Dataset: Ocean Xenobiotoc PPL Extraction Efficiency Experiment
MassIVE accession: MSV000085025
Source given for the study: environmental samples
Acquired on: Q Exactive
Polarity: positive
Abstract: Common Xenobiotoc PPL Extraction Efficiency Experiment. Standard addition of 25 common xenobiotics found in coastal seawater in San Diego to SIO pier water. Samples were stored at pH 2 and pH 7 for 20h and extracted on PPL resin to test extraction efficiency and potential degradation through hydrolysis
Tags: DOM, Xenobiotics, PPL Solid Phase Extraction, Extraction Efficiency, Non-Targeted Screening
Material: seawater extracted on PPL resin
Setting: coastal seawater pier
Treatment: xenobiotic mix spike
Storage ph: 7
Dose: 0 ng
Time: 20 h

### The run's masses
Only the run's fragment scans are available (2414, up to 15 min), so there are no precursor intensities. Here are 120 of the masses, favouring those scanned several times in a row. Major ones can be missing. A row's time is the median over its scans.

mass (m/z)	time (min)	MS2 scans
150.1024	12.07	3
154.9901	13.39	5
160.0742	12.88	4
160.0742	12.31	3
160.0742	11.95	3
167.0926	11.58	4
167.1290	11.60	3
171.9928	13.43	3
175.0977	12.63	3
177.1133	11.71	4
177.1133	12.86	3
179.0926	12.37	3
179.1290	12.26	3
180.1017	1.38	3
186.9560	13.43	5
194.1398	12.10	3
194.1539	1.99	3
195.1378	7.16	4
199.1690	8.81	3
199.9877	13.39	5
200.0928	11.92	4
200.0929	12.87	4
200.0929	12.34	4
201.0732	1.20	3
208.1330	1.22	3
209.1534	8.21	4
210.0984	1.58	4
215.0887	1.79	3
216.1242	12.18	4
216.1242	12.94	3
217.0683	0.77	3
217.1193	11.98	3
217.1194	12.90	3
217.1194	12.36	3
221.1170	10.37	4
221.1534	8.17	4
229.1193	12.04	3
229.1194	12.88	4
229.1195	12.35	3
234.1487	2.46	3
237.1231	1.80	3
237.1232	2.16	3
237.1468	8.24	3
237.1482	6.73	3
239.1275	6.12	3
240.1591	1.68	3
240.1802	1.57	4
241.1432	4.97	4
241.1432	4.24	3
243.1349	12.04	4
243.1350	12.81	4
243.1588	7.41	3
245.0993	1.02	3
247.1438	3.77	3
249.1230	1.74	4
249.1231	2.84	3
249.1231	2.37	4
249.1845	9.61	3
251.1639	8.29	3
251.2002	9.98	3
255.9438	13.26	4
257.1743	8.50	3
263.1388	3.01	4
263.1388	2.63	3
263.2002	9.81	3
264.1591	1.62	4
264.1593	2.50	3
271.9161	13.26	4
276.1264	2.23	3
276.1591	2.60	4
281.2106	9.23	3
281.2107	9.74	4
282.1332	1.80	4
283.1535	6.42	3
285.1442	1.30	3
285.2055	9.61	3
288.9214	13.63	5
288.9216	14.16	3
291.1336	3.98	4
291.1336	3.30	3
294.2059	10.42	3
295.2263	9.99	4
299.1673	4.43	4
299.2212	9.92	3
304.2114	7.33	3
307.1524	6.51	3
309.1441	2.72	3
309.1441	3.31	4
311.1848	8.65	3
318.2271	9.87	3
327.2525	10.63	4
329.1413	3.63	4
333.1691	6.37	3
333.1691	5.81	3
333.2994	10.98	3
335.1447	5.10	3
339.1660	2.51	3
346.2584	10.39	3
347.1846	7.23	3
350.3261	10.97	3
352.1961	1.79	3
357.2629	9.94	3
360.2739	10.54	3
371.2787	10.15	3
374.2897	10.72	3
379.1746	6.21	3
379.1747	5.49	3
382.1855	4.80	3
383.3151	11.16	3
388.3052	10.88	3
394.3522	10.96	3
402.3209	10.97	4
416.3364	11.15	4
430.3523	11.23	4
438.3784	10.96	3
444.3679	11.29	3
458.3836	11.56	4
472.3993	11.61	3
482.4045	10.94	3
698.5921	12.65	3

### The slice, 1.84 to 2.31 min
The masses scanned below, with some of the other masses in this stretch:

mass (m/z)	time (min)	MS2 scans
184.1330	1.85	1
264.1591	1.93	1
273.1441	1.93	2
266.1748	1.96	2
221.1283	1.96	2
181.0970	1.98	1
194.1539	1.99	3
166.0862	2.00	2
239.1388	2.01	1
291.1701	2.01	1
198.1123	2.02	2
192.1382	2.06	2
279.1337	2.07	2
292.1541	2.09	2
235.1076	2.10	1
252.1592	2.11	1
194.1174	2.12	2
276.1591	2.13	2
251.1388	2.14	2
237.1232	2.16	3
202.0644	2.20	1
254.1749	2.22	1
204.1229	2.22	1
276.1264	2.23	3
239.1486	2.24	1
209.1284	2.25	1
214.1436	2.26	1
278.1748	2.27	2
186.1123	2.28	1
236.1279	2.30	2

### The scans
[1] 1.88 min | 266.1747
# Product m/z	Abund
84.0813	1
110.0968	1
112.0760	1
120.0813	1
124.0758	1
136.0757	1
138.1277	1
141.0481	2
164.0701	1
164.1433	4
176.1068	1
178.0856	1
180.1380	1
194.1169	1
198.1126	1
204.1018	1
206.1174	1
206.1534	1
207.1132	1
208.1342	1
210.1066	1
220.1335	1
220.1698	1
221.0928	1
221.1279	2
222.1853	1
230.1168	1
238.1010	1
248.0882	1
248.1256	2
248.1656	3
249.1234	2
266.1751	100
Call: Ion formula C15H24NO3+; adduct and structure open.
Assigned peaks:
  m/z 266.1751 precursor
  m/z 248.1656 C15H22NO2+ loss of H2O
  m/z 222.1853 C14H24NO+ loss of CO2
  m/z 220.1698 C14H22NO+ loss of CH2O2
  m/z 220.1335 C13H18NO2+ loss of C2H6O
  m/z 208.1342 C12H18NO2+ loss of C3H6O
  m/z 206.1174 C12H16NO2+ loss of C3H8O
  m/z 204.1018 C12H14NO2+
  m/z 198.1126 C10H16NO3+ loss of C5H8
  m/z 180.1380 C11H18NO+ loss of C4H6O2
  m/z 176.1068 C11H14NO+ loss of C4H10O2
  m/z 164.1433 C11H18N+
  m/z 164.0701 C9H10NO2+
  m/z 138.1277 C9H16N+
  m/z 136.0757 C8H10NO+
  m/z 124.0758 C7H10NO+
  m/z 120.0813 C8H10N+
  m/z 112.0760 C6H10NO+
  m/z 110.0968 C7H12N+
  m/z 84.0813 C5H10N+

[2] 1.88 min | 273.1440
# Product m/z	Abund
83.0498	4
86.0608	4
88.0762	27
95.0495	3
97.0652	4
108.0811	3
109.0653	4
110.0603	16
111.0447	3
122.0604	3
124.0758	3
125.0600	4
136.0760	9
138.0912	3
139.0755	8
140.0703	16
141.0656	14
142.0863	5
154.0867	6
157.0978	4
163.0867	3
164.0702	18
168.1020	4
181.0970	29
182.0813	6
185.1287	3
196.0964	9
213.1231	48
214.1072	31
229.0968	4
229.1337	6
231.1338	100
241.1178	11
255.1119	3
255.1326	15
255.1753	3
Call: Ion formula C12H21N2O5+; adduct and structure open.
Assigned peaks:
  m/z 231.1338 C10H19N2O4+ loss of C2H2O
  m/z 214.1072 C10H16NO4+ loss of C2H5NO
  m/z 213.1231 C10H17N2O3+ loss of C2H4O2
  m/z 196.0964 C10H14NO3+ loss of C2H7NO2
  m/z 182.0813 C9H12NO3+ loss of C3H9NO2
  m/z 181.0970 C9H13N2O2+ loss of C3H8O3
  m/z 164.0702 C9H10NO2+
  m/z 157.0978 C7H13N2O2+
  m/z 154.0867 C8H12NO2+
  m/z 142.0863 C7H12NO2+
  m/z 141.0656 C6H9N2O2+
  m/z 140.0703 C7H10NO2+
  m/z 139.0755 C8H11O2+
  m/z 136.0760 C8H10NO+
  m/z 125.0600 C7H9O2+
  m/z 110.0603 C6H8NO+
  m/z 109.0653 C7H9O+
  m/z 88.0762 C4H10NO+
  m/z 86.0608 C4H8NO+

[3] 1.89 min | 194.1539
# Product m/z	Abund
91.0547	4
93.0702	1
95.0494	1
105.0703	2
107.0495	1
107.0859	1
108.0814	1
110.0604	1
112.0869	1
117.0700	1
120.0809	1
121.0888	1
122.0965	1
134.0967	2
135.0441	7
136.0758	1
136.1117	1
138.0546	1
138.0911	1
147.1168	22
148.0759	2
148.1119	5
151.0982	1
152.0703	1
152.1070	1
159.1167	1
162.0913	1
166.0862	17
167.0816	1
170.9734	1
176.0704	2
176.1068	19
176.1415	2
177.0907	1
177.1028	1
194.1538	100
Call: Ion C12H20NO+, likely [M+H]+ of C12H19NO; structure open.

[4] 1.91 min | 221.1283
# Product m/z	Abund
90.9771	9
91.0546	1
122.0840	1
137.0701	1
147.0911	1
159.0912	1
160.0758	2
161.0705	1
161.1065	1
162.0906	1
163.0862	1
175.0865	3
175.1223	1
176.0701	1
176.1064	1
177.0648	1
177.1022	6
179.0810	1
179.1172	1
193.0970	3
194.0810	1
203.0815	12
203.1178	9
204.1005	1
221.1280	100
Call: Ion formula C12H17N2O2+; adduct and structure open. A better scan would help confirm this.
Assigned peaks:
  m/z 221.1280 precursor
  m/z 203.1178 C12H15N2O+ loss of H2O
  m/z 193.0970 C10H13N2O2+ loss of C2H4
  m/z 179.0810 C9H11N2O2+ loss of C3H6
  m/z 177.1022 C10H13N2O+ loss of C2H4O
  m/z 176.0701 C10H10NO2+ loss of C2H7N
  m/z 175.0865 C10H11N2O+ loss of C2H6O
  m/z 163.0862 C9H11N2O+ loss of C3H6O
  m/z 161.0705 C9H9N2O+ loss of C3H8O
  m/z 160.0758 C10H10NO+ loss of C2H7NO
  m/z 159.0912 C10H11N2+ loss of C2H6O2
  m/z 147.0911 C9H11N2+ loss of C3H6O2
  m/z 91.0546 C7H7+

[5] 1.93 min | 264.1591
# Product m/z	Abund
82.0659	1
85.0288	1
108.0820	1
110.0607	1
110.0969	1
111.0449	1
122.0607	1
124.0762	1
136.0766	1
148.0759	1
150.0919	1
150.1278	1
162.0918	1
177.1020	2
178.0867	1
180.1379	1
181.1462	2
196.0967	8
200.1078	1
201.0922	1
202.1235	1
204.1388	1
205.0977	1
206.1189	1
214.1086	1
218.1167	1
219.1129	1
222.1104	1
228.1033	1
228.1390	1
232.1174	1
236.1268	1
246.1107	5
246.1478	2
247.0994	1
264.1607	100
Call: Ion formula C15H22NO3+; adduct and structure open.

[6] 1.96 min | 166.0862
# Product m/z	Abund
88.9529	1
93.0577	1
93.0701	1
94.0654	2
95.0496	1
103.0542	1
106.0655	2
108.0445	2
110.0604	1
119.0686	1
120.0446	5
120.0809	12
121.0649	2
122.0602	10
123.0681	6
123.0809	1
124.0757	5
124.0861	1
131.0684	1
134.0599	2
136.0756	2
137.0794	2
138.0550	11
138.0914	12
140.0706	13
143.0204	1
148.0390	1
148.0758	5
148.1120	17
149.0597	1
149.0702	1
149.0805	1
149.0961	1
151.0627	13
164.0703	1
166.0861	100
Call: Ion formula C9H12NO2+; adduct and structure open.
Assigned peaks:
  m/z 166.0861 precursor
  m/z 151.0627 C8H9NO2+•
  m/z 149.0597 C9H9O2+ loss of NH3
  m/z 148.0758 C9H10NO+ loss of H2O
  m/z 140.0706 C7H10NO2+ loss of C2H2
  m/z 138.0914 C8H12NO+ loss of CO
  m/z 138.0550 C7H8NO2+ loss of C2H4
  m/z 136.0756 C8H10NO+ loss of CH2O
  m/z 134.0599 C8H8NO+ loss of CH4O
  m/z 124.0757 C7H10NO+ loss of C2H2O
  m/z 122.0602 C7H8NO+ loss of C2H4O
  m/z 121.0649 C8H9O+ loss of CH3NO
  m/z 120.0809 C8H10N+ loss of CH2O2
  m/z 120.0446 C7H6NO+ loss of C2H6O
  m/z 110.0604 C6H8NO+ loss of C3H4O
  m/z 108.0445 C6H6NO+ loss of C3H6O
  m/z 106.0655 C7H8N+ loss of C2H4O2
  m/z 103.0542 C8H7+ loss of CH5NO2
  m/z 95.0496 C6H7O+ loss of C3H5NO
  m/z 94.0654 C6H8N+ loss of C3H4O2
  m/z 93.0701 C7H9+ loss of C2H3NO2

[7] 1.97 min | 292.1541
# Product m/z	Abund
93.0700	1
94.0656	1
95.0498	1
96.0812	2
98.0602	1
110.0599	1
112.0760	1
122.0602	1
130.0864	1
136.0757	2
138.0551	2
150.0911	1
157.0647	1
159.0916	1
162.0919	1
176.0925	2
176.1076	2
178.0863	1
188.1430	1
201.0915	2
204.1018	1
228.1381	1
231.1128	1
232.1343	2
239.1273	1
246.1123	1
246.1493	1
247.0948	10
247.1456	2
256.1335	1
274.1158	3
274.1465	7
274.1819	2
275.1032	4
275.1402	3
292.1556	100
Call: Ion formula probably C16H22NO4+.

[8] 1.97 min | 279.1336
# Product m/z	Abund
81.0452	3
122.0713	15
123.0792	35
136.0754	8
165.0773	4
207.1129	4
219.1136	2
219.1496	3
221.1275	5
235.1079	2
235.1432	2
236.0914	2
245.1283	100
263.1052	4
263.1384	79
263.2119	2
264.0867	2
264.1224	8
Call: Ion formula C14H19N2O4+; adduct and structure open. A better scan would help confirm this.

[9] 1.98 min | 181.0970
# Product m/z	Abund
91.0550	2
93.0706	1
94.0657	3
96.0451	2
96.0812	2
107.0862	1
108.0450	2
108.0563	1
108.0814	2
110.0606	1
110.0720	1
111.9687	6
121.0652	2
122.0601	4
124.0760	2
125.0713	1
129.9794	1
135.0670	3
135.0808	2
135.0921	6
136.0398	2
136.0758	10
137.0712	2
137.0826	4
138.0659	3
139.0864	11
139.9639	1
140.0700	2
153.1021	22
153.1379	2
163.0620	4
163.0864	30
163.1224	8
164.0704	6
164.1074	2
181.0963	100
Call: Ion formula C9H13N2O2+; adduct and structure open.
Assigned peaks:
  m/z 181.0963 precursor
  m/z 164.0704 C9H10NO2+ loss of NH3
  m/z 163.0864 C9H11N2O+ loss of H2O
  m/z 153.1021 C8H13N2O+ loss of CO
  m/z 140.0700 C7H10NO2+ loss of C2H3N
  m/z 139.0864 C7H11N2O+ loss of C2H2O
  m/z 137.0712 C7H9N2O+ loss of C2H4O
  m/z 136.0758 C8H10NO+ loss of CH3NO
  m/z 136.0398 C7H6NO2+ loss of C2H7N
  m/z 135.0921 C8H11N2+ loss of CH2O2
  m/z 125.0713 C6H9N2O+ loss of C3H4O
  m/z 124.0760 C7H10NO+ loss of C2H3NO
  m/z 122.0601 C7H8NO+ loss of C2H5NO
  m/z 121.0652 C8H9O+ loss of CH4N2O
  m/z 110.0606 C6H8NO+ loss of C3H5NO
  m/z 108.0814 C7H10N+ loss of C2H3NO2
  m/z 108.0450 C6H6NO+ loss of C3H7NO
  m/z 96.0812 C6H10N+ loss of C3H3NO2
  m/z 96.0451 C5H6NO+ loss of C4H7NO
  m/z 94.0657 C6H8N+ loss of C3H5NO2
  m/z 93.0706 C7H9+ loss of C2H4N2O2
  m/z 91.0550 C7H7+ loss of C2H6N2O2

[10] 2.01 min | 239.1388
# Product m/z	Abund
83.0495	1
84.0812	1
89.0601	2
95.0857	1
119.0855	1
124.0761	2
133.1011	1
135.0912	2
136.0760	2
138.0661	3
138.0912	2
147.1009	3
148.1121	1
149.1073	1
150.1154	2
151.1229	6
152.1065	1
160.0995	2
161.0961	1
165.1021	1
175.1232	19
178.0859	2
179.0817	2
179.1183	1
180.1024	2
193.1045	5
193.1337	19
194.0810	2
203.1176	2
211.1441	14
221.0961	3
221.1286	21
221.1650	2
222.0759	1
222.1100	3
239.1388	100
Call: Ion formula C12H19N2O3+; adduct and structure open.
Assigned peaks:
  m/z 239.1388 precursor
  m/z 221.1286 C12H17N2O2+ loss of H2O
  m/z 211.1441 C11H19N2O2+ loss of CO
  m/z 203.1176 C12H15N2O+ loss of 2 H2O
  m/z 194.0810 C10H12NO3+ loss of C2H7N
  m/z 193.1337 C11H17N2O+ loss of CH2O2
  m/z 180.1024 C10H14NO2+ loss of C2H5NO
  m/z 179.1183 C10H15N2O+ loss of C2H4O2
  m/z 179.0817 C9H11N2O2+ loss of C3H8O
  m/z 178.0859 C10H12NO2+ loss of C2H7NO
  m/z 175.1232 C11H15N2+ loss of CH2O2 + H2O
  m/z 165.1021 C9H13N2O+ loss of C3H6O2
  m/z 161.0961 C11H13O+ loss of CH6N2O2
  m/z 152.1065 C9H14NO+ loss of C3H5NO2
  m/z 151.1229 C9H15N2+ loss of C3H4O3
  m/z 149.1073 C9H13N2+ loss of C3H6O3
  m/z 148.1121 C10H14N+ loss of C2H5NO3
  m/z 138.0912 C8H12NO+
  m/z 136.0760 C8H10NO+
  m/z 135.0912 C8H11N2+
  m/z 124.0761 C7H10NO+
  m/z 119.0855 C9H11+
  m/z 95.0857 C7H11+
  m/z 84.0812 C5H10N+
  m/z 83.0495 C5H7O+

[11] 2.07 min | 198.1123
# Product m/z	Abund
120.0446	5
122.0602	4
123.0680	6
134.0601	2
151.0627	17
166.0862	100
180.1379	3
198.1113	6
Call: Ion formula C10H16NO3+; adduct and structure open.
Assigned peaks:
  m/z 198.1113 precursor
  m/z 166.0862 C9H12NO2+ loss of CH4O
  m/z 151.0627 C8H9NO2+•
  m/z 122.0602 C7H8NO+ loss of C3H8O2
  m/z 120.0446 C7H6NO+

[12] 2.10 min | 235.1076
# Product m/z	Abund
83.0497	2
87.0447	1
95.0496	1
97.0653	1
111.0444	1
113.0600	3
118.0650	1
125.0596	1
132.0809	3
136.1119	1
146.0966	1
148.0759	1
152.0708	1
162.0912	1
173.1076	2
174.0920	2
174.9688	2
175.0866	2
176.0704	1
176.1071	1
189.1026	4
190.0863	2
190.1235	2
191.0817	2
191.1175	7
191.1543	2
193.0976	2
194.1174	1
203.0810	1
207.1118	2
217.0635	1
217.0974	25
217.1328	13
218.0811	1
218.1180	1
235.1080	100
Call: Ion formula C12H15N2O3+; adduct and structure open.
Assigned peaks:
  m/z 235.1080 precursor
  m/z 218.0811 C12H12NO3+ loss of NH3
  m/z 217.0974 C12H13N2O2+ loss of H2O
  m/z 203.0810 C11H11N2O2+ loss of CH4O
  m/z 193.0976 C10H13N2O2+ loss of C2H2O
  m/z 191.1175 C11H15N2O+ loss of CO2
  m/z 191.0817 C10H11N2O2+ loss of C2H4O
  m/z 190.0863 C11H12NO2+ loss of CH3NO
  m/z 189.1026 C11H13N2O+ loss of CH2O2
  m/z 176.1071 C11H14NO+ loss of CHNO2
  m/z 176.0704 C10H10NO2+ loss of C2H5NO
  m/z 175.0866 C10H11N2O+ loss of C2H4O2
  m/z 174.0920 C11H12NO+ loss of CH3NO2
  m/z 173.1076 C11H13N2+ loss of CH2O3
  m/z 162.0912 C10H12NO+ loss of C2H3NO2
  m/z 152.0708 C8H10NO2+ loss of C4H5NO
  m/z 146.0966 C10H12N+ loss of C2H3NO3
  m/z 136.1119 C9H14N+ loss of C3HNO3
  m/z 132.0809 C9H10N+
  m/z 125.0596 C7H9O2+
  m/z 113.0600 C6H9O2+
  m/z 111.0444 C6H7O2+
  m/z 97.0653 C6H9O+
  m/z 87.0447 C4H7O2+
  m/z 83.0497 C5H7O+

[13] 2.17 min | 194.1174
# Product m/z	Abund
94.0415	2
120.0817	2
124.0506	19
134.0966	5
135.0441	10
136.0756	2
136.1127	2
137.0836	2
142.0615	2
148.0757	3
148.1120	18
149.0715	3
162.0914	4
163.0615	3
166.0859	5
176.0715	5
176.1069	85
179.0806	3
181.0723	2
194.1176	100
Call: Ion C11H16NO2+, likely [M+H]+ of C11H15NO2; structure open.
Assigned peaks:
  m/z 194.1176 precursor
  m/z 176.1069 C11H14NO+ loss of H2O
  m/z 166.0859 C9H12NO2+ loss of C2H4
  m/z 162.0914 C10H12NO+ loss of CH4O
  m/z 148.1120 C10H14N+ loss of CH2O2
  m/z 135.0441 C8H7O2+ loss of C3H9N
  m/z 134.0966 C9H12N+ loss of C2H4O2

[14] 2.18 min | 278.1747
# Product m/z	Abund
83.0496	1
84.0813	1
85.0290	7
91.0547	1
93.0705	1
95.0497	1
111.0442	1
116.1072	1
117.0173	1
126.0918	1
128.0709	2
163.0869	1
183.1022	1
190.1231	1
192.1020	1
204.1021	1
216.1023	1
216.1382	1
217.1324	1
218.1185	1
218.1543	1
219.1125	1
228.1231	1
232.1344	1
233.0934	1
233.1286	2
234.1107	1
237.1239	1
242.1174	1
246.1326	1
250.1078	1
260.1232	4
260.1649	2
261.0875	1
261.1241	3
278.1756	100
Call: Ion formula C16H24NO3+; adduct and structure open.
Assigned peaks:
  m/z 278.1756 precursor
  m/z 260.1649 C16H22NO2+ loss of H2O
  m/z 232.1344 C14H18NO2+ loss of C2H6O
  m/z 218.1543 C14H20NO+ loss of C2H4O2
  m/z 218.1185 C13H16NO2+ loss of C3H8O
  m/z 216.1382 C14H18NO+ loss of C2H6O2
  m/z 216.1023 C13H14NO2+
  m/z 204.1021 C12H14NO2+ loss of C4H10O
  m/z 192.1020 C11H14NO2+ loss of C5H10O
  m/z 190.1231 C12H16NO+ loss of C4H8O2
  m/z 183.1022 C10H15O3+ loss of C6H9N
  m/z 128.0709 C6H10NO2+
  m/z 126.0918 C7H12NO+
  m/z 116.1072 C6H14NO+
  m/z 111.0442 C6H7O2+
  m/z 95.0497 C6H7O+
  m/z 93.0705 C7H9+
  m/z 91.0547 C7H7+
  m/z 85.0290 C4H5O2+
  m/z 84.0813 C5H10N+
  m/z 83.0496 C5H7O+

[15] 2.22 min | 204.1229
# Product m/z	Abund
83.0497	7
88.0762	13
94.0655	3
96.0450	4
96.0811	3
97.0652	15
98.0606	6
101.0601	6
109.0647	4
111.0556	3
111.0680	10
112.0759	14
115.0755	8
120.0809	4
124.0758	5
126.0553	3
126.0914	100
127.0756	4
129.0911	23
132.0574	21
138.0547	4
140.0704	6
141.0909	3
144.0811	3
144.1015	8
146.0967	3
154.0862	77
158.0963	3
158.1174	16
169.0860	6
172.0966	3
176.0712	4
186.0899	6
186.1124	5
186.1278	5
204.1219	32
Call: Ion formula C9H18NO4+; adduct and structure open.
Assigned peaks:
  m/z 204.1219 precursor
  m/z 186.1124 C9H16NO3+ loss of H2O
  m/z 169.0860 C9H13O3+ loss of H2O + NH3
  m/z 158.1174 C8H16NO2+ loss of CH2O2
  m/z 154.0862 C8H12NO2+
  m/z 144.1015 C7H14NO2+ loss of C2H4O2
  m/z 140.0704 C7H10NO2+
  m/z 132.0574 C9H8O+•
  m/z 129.0911 C7H13O2+ loss of C2H5NO2
  m/z 127.0756 C7H11O2+ loss of C2H7NO2
  m/z 126.0914 C7H12NO+ loss of C2H6O3
  m/z 124.0758 C7H10NO+
  m/z 115.0755 C6H11O2+ loss of C3H7NO2
  m/z 112.0759 C6H10NO+ loss of C3H8O3
  m/z 101.0601 C5H9O2+
  m/z 98.0606 C5H8NO+
  m/z 97.0652 C6H9O+
  m/z 88.0762 C4H10NO+
  m/z 83.0497 C5H7O+

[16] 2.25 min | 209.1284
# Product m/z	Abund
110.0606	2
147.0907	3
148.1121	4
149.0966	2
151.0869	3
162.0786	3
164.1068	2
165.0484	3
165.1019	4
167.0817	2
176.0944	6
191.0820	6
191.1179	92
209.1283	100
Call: Ion formula C11H17N2O2+; adduct and structure open.
Assigned peaks:
  m/z 209.1283 precursor
  m/z 191.1179 C11H15N2O+ loss of H2O
  m/z 165.1019 C9H13N2O+ loss of C2H4O
  m/z 148.1121 C10H14N+ loss of CH3NO2

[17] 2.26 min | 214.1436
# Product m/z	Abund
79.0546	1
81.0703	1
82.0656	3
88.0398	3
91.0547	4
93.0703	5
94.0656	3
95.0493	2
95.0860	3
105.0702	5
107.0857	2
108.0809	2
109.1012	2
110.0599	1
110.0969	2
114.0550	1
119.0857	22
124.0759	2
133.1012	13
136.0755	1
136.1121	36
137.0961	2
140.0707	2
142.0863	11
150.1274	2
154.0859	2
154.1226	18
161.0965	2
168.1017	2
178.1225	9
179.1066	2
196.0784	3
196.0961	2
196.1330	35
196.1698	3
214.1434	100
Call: Ion formula C11H20NO3+; adduct and structure open.
Assigned peaks:
  m/z 214.1434 precursor
  m/z 196.1330 C11H18NO2+ loss of H2O
  m/z 179.1066 C11H15O2+ loss of H2O + NH3
  m/z 178.1225 C11H16NO+ loss of 2 H2O
  m/z 168.1017 C9H14NO2+ loss of C2H6O
  m/z 161.0965 C11H13O+ loss of 2 H2O + NH3
  m/z 154.1226 C9H16NO+ loss of C2H4O2
  m/z 154.0859 C8H12NO2+ loss of C3H8O
  m/z 150.1274 C10H16N+ loss of CH2O2 + H2O
  m/z 142.0863 C7H12NO2+ loss of C4H8O
  m/z 140.0707 C7H10NO2+ loss of C4H10O
  m/z 137.0961 C9H13O+ loss of C2H7NO2
  m/z 136.1121 C9H14N+ loss of C2H6O3
  m/z 124.0759 C7H10NO+ loss of C4H10O2
  m/z 119.0857 C9H11+
  m/z 114.0550 C5H8NO2+
  m/z 110.0969 C7H12N+
  m/z 109.1012 C8H13+
  m/z 108.0809 C7H10N+
  m/z 107.0857 C8H11+
  m/z 105.0702 C8H9+
  m/z 95.0860 C7H11+
  m/z 95.0493 C6H7O+
  m/z 94.0656 C6H8N+
  m/z 93.0703 C7H9+
  m/z 91.0547 C7H7+
  m/z 88.0398 C3H6NO2+
  m/z 82.0656 C5H8N+
  m/z 79.0546 C6H7+

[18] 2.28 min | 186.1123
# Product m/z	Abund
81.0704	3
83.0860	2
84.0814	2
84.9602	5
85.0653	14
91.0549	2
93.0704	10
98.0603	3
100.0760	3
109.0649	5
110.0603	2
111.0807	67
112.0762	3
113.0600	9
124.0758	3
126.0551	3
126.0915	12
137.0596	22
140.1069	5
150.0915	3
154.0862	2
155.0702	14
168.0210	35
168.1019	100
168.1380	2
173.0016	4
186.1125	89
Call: Ion formula C9H16NO3+; adduct and structure open.
Assigned peaks:
  m/z 186.1125 precursor
  m/z 168.1019 C9H14NO2+ loss of H2O
  m/z 155.0702 C8H11O3+ loss of CH5N
  m/z 140.1069 C8H14NO+ loss of CH2O2
  m/z 137.0596 C8H9O2+
  m/z 126.0915 C7H12NO+ loss of C2H4O2
  m/z 113.0600 C6H9O2+ loss of C3H7NO
  m/z 111.0807 C7H11O+ loss of C2H5NO2
  m/z 109.0649 C7H9O+ loss of C2H7NO2
  m/z 93.0704 C7H9+ loss of C2H7NO3
  m/z 85.0653 C5H9O+

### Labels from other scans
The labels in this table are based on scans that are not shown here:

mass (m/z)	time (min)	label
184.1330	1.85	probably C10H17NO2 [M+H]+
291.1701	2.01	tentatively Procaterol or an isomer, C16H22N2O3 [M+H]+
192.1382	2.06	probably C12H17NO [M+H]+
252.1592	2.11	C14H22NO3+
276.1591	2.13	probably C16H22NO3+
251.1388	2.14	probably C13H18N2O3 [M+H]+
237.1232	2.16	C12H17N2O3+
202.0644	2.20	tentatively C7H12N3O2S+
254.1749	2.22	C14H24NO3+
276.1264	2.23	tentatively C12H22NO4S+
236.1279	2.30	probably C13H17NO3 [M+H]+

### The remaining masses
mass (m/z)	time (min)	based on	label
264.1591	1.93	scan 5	probably C15H22NO3+
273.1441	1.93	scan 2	C12H21N2O5+
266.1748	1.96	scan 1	C15H24NO3+
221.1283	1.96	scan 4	probably C12H17N2O2+
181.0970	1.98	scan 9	C9H13N2O2+
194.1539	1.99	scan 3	probably C12H19NO [M+H]+
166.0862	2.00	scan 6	C9H12NO2+
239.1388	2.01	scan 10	C12H19N2O3+
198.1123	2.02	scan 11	C10H16NO3+
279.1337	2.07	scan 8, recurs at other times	probably C14H19N2O4+ (perhaps background, or a peak's tail)
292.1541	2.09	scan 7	tentatively C16H22NO4+
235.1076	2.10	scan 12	C12H15N2O3+
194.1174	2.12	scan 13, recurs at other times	probably C11H15NO2 [M+H]+ (perhaps background, or a peak's tail)
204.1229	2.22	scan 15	C9H18NO4+
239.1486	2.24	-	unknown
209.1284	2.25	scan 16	C11H17N2O2+
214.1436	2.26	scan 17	C11H20NO3+
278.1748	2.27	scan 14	C16H24NO3+
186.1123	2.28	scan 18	C9H16NO3+